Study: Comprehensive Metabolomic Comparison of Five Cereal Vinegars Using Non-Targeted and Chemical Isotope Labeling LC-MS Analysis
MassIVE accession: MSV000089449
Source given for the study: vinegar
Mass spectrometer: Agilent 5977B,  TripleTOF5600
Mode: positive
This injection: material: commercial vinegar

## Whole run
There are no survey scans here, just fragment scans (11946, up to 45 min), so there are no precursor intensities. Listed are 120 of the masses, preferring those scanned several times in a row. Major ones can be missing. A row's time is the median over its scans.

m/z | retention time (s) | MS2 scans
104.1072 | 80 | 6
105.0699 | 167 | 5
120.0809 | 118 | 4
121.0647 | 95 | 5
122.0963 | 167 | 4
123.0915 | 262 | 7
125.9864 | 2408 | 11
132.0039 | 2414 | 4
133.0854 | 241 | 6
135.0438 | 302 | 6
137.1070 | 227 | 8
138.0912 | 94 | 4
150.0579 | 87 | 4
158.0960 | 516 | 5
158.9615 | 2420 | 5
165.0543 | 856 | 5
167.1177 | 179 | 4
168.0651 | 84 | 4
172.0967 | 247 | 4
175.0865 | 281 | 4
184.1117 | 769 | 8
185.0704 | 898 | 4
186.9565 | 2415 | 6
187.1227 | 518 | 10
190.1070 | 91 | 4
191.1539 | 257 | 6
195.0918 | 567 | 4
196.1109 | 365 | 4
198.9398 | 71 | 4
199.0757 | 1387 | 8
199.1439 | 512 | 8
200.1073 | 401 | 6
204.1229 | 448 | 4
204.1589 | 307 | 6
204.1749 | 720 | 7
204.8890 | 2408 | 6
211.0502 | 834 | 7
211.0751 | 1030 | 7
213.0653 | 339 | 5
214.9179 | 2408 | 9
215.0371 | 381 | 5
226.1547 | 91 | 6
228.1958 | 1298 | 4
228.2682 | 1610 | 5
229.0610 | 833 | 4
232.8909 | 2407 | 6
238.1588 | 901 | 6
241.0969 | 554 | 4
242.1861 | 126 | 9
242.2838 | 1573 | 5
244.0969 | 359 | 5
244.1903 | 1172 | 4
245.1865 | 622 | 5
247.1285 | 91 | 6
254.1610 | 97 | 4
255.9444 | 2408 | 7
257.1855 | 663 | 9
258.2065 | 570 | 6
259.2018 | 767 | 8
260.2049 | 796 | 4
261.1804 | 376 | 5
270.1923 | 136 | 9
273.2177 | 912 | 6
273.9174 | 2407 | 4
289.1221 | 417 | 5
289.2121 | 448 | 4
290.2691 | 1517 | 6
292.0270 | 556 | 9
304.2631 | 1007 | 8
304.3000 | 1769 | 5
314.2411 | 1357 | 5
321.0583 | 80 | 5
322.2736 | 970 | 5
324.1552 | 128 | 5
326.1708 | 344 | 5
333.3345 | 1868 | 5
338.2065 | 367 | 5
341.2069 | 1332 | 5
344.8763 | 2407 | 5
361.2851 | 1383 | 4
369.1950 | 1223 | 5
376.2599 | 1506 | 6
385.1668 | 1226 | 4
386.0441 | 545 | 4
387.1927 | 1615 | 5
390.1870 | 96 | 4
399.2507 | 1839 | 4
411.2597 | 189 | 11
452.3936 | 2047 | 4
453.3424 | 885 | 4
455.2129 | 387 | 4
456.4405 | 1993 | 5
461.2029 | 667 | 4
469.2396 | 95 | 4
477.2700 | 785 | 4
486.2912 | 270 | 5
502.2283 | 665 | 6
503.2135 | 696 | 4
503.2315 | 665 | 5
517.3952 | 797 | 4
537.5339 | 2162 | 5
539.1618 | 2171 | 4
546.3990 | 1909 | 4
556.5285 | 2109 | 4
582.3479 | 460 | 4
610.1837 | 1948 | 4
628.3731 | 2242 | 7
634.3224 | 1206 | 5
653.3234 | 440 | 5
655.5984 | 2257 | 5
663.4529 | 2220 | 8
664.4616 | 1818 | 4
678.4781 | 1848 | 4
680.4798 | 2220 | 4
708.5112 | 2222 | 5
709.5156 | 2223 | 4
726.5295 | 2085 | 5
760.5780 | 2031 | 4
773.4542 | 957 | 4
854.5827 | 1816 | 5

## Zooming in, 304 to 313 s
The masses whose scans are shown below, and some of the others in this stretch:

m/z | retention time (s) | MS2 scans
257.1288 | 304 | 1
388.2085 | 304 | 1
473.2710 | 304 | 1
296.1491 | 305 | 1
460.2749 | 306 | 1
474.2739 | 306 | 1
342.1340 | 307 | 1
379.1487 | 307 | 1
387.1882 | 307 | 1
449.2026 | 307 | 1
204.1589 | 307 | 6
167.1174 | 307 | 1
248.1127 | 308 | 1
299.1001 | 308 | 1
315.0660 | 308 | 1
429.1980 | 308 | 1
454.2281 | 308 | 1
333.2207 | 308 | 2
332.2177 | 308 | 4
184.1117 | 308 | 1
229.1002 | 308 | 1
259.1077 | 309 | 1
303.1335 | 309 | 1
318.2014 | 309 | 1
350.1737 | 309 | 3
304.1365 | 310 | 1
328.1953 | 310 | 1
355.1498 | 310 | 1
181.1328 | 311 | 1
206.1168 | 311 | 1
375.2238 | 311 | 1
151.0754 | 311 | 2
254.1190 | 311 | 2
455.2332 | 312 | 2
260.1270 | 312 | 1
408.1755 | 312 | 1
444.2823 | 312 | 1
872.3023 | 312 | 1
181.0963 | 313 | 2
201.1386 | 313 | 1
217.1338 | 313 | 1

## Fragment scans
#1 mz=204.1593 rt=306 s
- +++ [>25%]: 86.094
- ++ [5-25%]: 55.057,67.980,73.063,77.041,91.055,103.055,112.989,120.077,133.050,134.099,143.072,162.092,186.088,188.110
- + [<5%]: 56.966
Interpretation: Composition C10H22NO3+; not identified further. A better scan would help confirm this. Some main peaks are unassigned, so the spectrum may be mixed.

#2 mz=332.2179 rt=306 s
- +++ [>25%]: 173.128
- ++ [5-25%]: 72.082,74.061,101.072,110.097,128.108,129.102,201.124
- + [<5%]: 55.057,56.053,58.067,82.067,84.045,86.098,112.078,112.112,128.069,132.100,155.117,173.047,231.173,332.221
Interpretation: Ion C15H30N3O5+, likely [M+H]+ of C15H29N3O5; structure open.
Annotated peaks:
74.061 C3H8NO+
86.098 C5H12N+
101.072 C4H9N2O+
110.097 C7H12N+
128.108 C7H14NO+
129.102 C6H13N2O+
173.128 C8H17N2O2+
201.124 C9H17N2O3+
332.221 C15H30N3O5+ (precursor)
Chance of each structure for C15H29N3O5 [M+H]+:
Thr-Val-Leu, CC(C)CC(NC(=O)C(NC(=O)C(N)C(C)O)C(C)C)C(=O)O: 0.21
Thr-Val-Ile, CCC(C)C(NC(=O)C(NC(=O)C(N)C(C)O)C(C)C)C(=O)O: 0.09
something else: 0.70

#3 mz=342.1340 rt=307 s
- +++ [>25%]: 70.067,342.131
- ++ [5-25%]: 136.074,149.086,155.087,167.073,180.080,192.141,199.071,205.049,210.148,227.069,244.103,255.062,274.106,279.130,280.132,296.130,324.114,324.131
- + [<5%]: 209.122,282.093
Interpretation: Precursor loses CH2O2 to 296.130. By mass alone: 155.087 C12H11+. Formula: undetermined. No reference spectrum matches.

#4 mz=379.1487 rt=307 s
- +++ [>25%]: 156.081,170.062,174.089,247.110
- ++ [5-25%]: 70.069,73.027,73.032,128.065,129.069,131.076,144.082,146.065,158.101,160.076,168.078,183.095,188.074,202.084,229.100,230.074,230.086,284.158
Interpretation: Tentative composition C18H23N2O7+.
Annotated peaks:
129.069 C10H9+
144.082 C10H10N+
156.081 C11H10N+
160.076 C10H10NO+
168.078 C9H12O3+•
170.062 C11H8NO+
230.074 C17H10O+•
230.086 C16H10N2+•
247.110 C13H15N2O3+

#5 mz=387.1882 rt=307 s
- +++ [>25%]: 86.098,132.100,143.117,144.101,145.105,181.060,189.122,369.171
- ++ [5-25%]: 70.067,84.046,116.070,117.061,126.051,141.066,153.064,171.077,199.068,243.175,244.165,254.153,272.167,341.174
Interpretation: Ion C16H27N4O7+, likely [M+H]+ of C16H26N4O7; structure open.
Annotated peaks:
86.098 C5H12N+
116.070 C5H10NO2+
141.066 C6H9N2O2+
144.101 C7H14NO2+
171.077 C7H11N2O3+
181.060 C8H9N2O3+
243.175 C15H21N3+•
244.165 C11H22N3O3+

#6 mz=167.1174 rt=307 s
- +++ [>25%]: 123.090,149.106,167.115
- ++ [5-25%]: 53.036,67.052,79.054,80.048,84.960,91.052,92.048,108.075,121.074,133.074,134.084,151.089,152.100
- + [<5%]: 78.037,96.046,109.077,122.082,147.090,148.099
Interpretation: Tentative composition C9H15N2O+. This spectrum alone may not be enough to confirm it.

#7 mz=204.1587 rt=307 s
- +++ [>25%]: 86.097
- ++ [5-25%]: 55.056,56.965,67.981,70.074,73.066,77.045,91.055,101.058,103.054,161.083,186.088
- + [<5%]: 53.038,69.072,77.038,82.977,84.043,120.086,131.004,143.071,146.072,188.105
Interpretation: Ion C10H22NO3+, likely [M+H]+ of C10H21NO3; structure open. Class: Carboxylic acids and derivatives.
Annotated peaks:
73.066 C4H9O+
86.097 C5H12N+
91.055 C7H7+
103.054 C8H7+

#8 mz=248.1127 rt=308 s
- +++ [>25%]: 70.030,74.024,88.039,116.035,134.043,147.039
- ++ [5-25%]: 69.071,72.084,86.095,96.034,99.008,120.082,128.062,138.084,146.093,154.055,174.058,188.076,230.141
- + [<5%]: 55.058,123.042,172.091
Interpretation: By mass alone: 116.035 C4H6NO3+, 99.008 C4H3O3+, 88.039 C3H6NO2+, 74.024 C2H4NO2+, 70.030 C3H4NO+, 69.071 C5H9+. Formula: undetermined. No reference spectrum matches.

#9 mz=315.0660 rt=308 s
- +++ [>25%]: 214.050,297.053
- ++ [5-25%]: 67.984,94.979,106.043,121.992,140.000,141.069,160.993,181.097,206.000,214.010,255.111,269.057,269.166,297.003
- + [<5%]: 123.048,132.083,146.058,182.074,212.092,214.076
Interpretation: Ranked ion formulas (unconfirmed): C12H15N2O6S+, score 0.11. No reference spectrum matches.

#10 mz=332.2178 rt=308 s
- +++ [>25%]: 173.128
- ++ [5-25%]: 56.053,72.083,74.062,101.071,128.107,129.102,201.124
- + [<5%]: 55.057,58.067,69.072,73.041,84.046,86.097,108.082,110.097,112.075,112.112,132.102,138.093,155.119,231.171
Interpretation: Ion C15H30N3O5+, likely [M+H]+ of C15H29N3O5; structure open.
Annotated peaks:
101.071 C4H9N2O+
110.097 C7H12N+
128.107 C7H14NO+
129.102 C6H13N2O+
173.128 C8H17N2O2+
201.124 C9H17N2O3+
Chance of each structure for C15H29N3O5 [M+H]+:
Thr-Val-Leu, CC(C)CC(NC(=O)C(NC(=O)C(N)C(C)O)C(C)C)C(=O)O: 0.21
Thr-Val-Ile, CCC(C)C(NC(=O)C(NC(=O)C(N)C(C)O)C(C)C)C(=O)O: 0.09
something else: 0.70

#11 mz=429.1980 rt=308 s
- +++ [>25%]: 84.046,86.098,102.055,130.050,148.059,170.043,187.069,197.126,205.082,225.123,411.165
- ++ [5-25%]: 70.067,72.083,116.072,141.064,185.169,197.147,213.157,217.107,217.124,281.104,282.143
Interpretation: Ion C18H29N4O8+, likely [M+H]+ of C18H28N4O8; structure open. Class: Polypeptides.
Annotated peaks:
102.055 C4H8NO2+
130.050 C5H8NO3+
197.126 C5H17N4O4+
205.082 C7H13N2O5+
217.107 C10H17O5+
217.124 C14H17O2+
225.123 C11H17N2O3+
411.165 C18H25N3O8+•

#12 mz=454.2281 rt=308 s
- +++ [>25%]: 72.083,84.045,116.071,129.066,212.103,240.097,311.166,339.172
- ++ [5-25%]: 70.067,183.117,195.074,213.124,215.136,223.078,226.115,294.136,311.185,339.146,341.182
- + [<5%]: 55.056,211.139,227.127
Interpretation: Ion C20H32N5O7+, likely [M+H]+ of C20H31N5O7; structure open.
Annotated peaks:
84.045 C4H6NO+
116.071 C5H10NO2+
129.066 C5H9N2O2+
183.117 C14H15+
211.139 C6H19N4O4+
212.103 C9H14N3O3+
213.124 C10H17N2O3+
226.115 C5H16N5O5+
240.097 C10H14N3O4+
294.136 C15H20NO5+
339.172 C18H21N5O2+•
341.182 C15H25N4O5+
Chance of each structure for C20H31N5O7 [M+H]+:
CC(C)C(NC(=O)C(CCC(N)=O)NC(=O)C1CCC(=O)N1)C(=O)N1CCCC1C(=O)O (in silico): 0.17
something else: 0.83

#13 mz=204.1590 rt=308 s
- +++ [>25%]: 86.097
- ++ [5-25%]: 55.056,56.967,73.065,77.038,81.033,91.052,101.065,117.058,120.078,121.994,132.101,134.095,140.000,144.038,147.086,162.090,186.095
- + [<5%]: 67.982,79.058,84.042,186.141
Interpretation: Ion C10H22NO3+, likely [M+H]+ of C10H21NO3; structure open.

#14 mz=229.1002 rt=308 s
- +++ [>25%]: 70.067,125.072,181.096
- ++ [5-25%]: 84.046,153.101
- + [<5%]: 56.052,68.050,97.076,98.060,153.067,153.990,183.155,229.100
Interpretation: Tentative composition C10H17N2O2S+. This spectrum alone may not be enough to confirm it.

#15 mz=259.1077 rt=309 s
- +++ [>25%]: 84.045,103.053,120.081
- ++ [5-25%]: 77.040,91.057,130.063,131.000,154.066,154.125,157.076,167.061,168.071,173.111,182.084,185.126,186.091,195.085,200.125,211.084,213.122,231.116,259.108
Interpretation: Ion C14H15N2O3+, likely [M+H]+ of C14H14N2O3; structure open. Class: Carboxylic acids and derivatives.
Annotated peaks:
77.040 C6H5+
84.045 C4H6NO+
120.081 C8H10N+
154.066 C11H8N+
157.076 C10H9N2+
167.061 C11H7N2+ (loss of C3H8O3)
182.084 C12H10N2+•
186.091 C12H12NO+ (loss of C2H3NO2)
259.108 C14H15N2O3+ (precursor)

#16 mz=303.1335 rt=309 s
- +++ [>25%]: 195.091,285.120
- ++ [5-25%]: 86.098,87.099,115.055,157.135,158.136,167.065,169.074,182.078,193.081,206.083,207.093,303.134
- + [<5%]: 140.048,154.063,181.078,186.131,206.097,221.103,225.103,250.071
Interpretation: Tentatively Aspergillspin B, OCC(O)C(O)CC(O)c1nccc2c1[nH]c1ccccc12 (C16H18N2O4, [M+H]+). Class: Harmala alkaloids. A better scan would help confirm this.
Annotated peaks:
115.055 C9H7+
195.091 C13H11N2+
206.083 C11H12NO3+ (loss of C5H7NO)
207.093 C14H11N2+
225.103 C14H13N2O+ (loss of C2H6O3)
303.134 C16H19N2O4+ (precursor)
Chance of each structure for C16H18N2O4 [M+H]+:
Aspergillspin B, OCC(O)C(O)CC(O)c1nccc2c1[nH]c1ccccc12: 0.57
something else: 0.43

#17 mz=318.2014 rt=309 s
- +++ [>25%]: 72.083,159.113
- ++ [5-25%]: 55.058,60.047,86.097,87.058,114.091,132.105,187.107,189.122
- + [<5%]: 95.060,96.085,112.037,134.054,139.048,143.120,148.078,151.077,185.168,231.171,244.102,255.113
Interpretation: Ion C14H28N3O5+, likely [M+H]+ of C14H27N3O5; structure open. Class: Carboxylic acids and derivatives. A better scan would help confirm this.
Annotated peaks:
86.097 C5H12N+
114.091 C6H12NO+
159.113 C7H15N2O2+
187.107 C8H15N2O3+
231.171 C11H23N2O3+ (loss of C3H5NO2)
Chance of each structure for C14H27N3O5 [M+H]+:
Ser-Val-Leu, CC(C)CC(NC(=O)C(NC(=O)C(N)CO)C(C)C)C(=O)O: 0.07
Ser-Val-Ile, CCC(C)C(NC(=O)C(NC(=O)C(N)CO)C(C)C)C(=O)O: 0.05
something else: 0.88

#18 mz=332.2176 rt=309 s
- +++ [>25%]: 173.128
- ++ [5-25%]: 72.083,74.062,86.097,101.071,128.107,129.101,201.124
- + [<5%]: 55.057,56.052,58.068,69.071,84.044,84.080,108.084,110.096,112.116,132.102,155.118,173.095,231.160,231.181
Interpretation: Ion C15H30N3O5+, likely [M+H]+ of C15H29N3O5; structure open.
Annotated peaks:
86.097 C5H12N+
101.071 C4H9N2O+
128.107 C7H14NO+
173.128 C8H17N2O2+
201.124 C9H17N2O3+
Chance of each structure for C15H29N3O5 [M+H]+:
Thr-Val-Leu, CC(C)CC(NC(=O)C(NC(=O)C(N)C(C)O)C(C)C)C(=O)O: 0.21
Thr-Val-Ile, CCC(C)C(NC(=O)C(NC(=O)C(N)C(C)O)C(C)C)C(=O)O: 0.09
something else: 0.70

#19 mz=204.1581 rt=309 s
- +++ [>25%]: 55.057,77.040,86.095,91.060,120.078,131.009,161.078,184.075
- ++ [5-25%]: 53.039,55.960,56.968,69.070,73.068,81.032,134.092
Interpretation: Composition C10H22NO3+; not identified further. A better scan would help confirm this.

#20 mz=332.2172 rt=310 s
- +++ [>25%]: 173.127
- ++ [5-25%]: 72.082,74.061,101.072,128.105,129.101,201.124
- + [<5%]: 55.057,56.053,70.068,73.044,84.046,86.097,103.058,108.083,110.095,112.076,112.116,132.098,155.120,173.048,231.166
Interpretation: Composition C15H30N3O5+; not identified further. A better scan would help confirm this.

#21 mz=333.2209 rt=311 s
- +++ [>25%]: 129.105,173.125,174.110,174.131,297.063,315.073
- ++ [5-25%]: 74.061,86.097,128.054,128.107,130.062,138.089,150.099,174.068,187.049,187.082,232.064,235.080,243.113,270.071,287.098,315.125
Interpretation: By mass alone: 86.097 C5H12N+, 74.061 C3H8NO+. Possible markers: 86.097 (leucine or isoleucine immonium). Formula: undetermined. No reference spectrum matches.

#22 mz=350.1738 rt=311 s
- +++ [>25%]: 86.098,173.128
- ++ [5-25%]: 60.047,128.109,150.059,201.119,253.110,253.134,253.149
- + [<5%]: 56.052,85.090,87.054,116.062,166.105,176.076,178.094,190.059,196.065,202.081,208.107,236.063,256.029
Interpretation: Ion C14H28N3O5S+, likely [M+H]+ of C14H27N3O5S; structure open. Class: Carboxylic acids and derivatives.
Annotated peaks:
150.059 C5H12NO2S+
173.128 C8H17N2O2+
253.149 C11H25O4S+ (loss of C3H3N3O)
Chance of each structure for C14H27N3O5S [M+H]+:
Ser-Ile-Met, CCC(C)C(NC(=O)C(N)CO)C(=O)NC(CCSC)C(=O)O: 0.11
Ser-Leu-Met, CSCCC(NC(=O)C(CC(C)C)NC(=O)C(N)CO)C(=O)O: 0.06
something else: 0.83

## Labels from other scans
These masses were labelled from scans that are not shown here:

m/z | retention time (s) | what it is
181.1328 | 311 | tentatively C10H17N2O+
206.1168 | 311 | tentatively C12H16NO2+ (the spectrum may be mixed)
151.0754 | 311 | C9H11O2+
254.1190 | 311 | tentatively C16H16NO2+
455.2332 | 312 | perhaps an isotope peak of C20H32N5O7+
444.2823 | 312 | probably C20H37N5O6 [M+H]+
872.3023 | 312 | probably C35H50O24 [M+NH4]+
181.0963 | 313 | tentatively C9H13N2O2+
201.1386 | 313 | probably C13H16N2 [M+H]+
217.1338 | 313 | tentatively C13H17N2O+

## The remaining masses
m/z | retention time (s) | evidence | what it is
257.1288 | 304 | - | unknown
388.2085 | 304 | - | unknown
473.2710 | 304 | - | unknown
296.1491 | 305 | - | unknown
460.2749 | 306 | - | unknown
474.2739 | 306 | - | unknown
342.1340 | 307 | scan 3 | unknown
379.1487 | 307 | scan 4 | tentatively C18H23N2O7+
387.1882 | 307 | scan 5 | probably C16H26N4O7 [M+H]+
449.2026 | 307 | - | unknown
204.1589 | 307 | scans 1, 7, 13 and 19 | probably C10H21NO3 [M+H]+
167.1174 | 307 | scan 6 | tentatively C9H15N2O+
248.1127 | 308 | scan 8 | unknown
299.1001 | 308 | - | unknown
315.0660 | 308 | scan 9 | unknown
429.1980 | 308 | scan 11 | probably C18H28N4O8 [M+H]+
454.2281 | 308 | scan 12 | probably C20H31N5O7 [M+H]+
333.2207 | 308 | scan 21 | unknown
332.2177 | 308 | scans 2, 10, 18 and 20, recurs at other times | probably C15H29N3O5 [M+H]+ (perhaps background, or a peak's tail)
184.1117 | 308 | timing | probably [M+H-NH3]+ of the molecule that gives 201.1386 (C13H16N2)
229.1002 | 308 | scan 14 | tentatively C10H17N2O2S+
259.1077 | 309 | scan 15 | probably C14H14N2O3 [M+H]+
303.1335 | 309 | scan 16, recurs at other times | tentatively Aspergillspin B, C16H18N2O4 [M+H]+ (perhaps background, or a peak's tail)
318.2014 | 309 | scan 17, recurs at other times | probably C14H27N3O5 [M+H]+ (perhaps background, or a peak's tail)
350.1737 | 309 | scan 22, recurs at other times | probably C14H27N3O5S [M+H]+ (perhaps background, or a peak's tail)
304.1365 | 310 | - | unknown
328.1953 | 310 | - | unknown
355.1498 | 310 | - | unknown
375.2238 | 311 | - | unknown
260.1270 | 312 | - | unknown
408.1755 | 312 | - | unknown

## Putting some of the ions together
- At 313 s, 2 masses probably come from one molecule, C13H16N2: 201.1386 [M+H]+ and 184.1117 [M+H-NH3]+.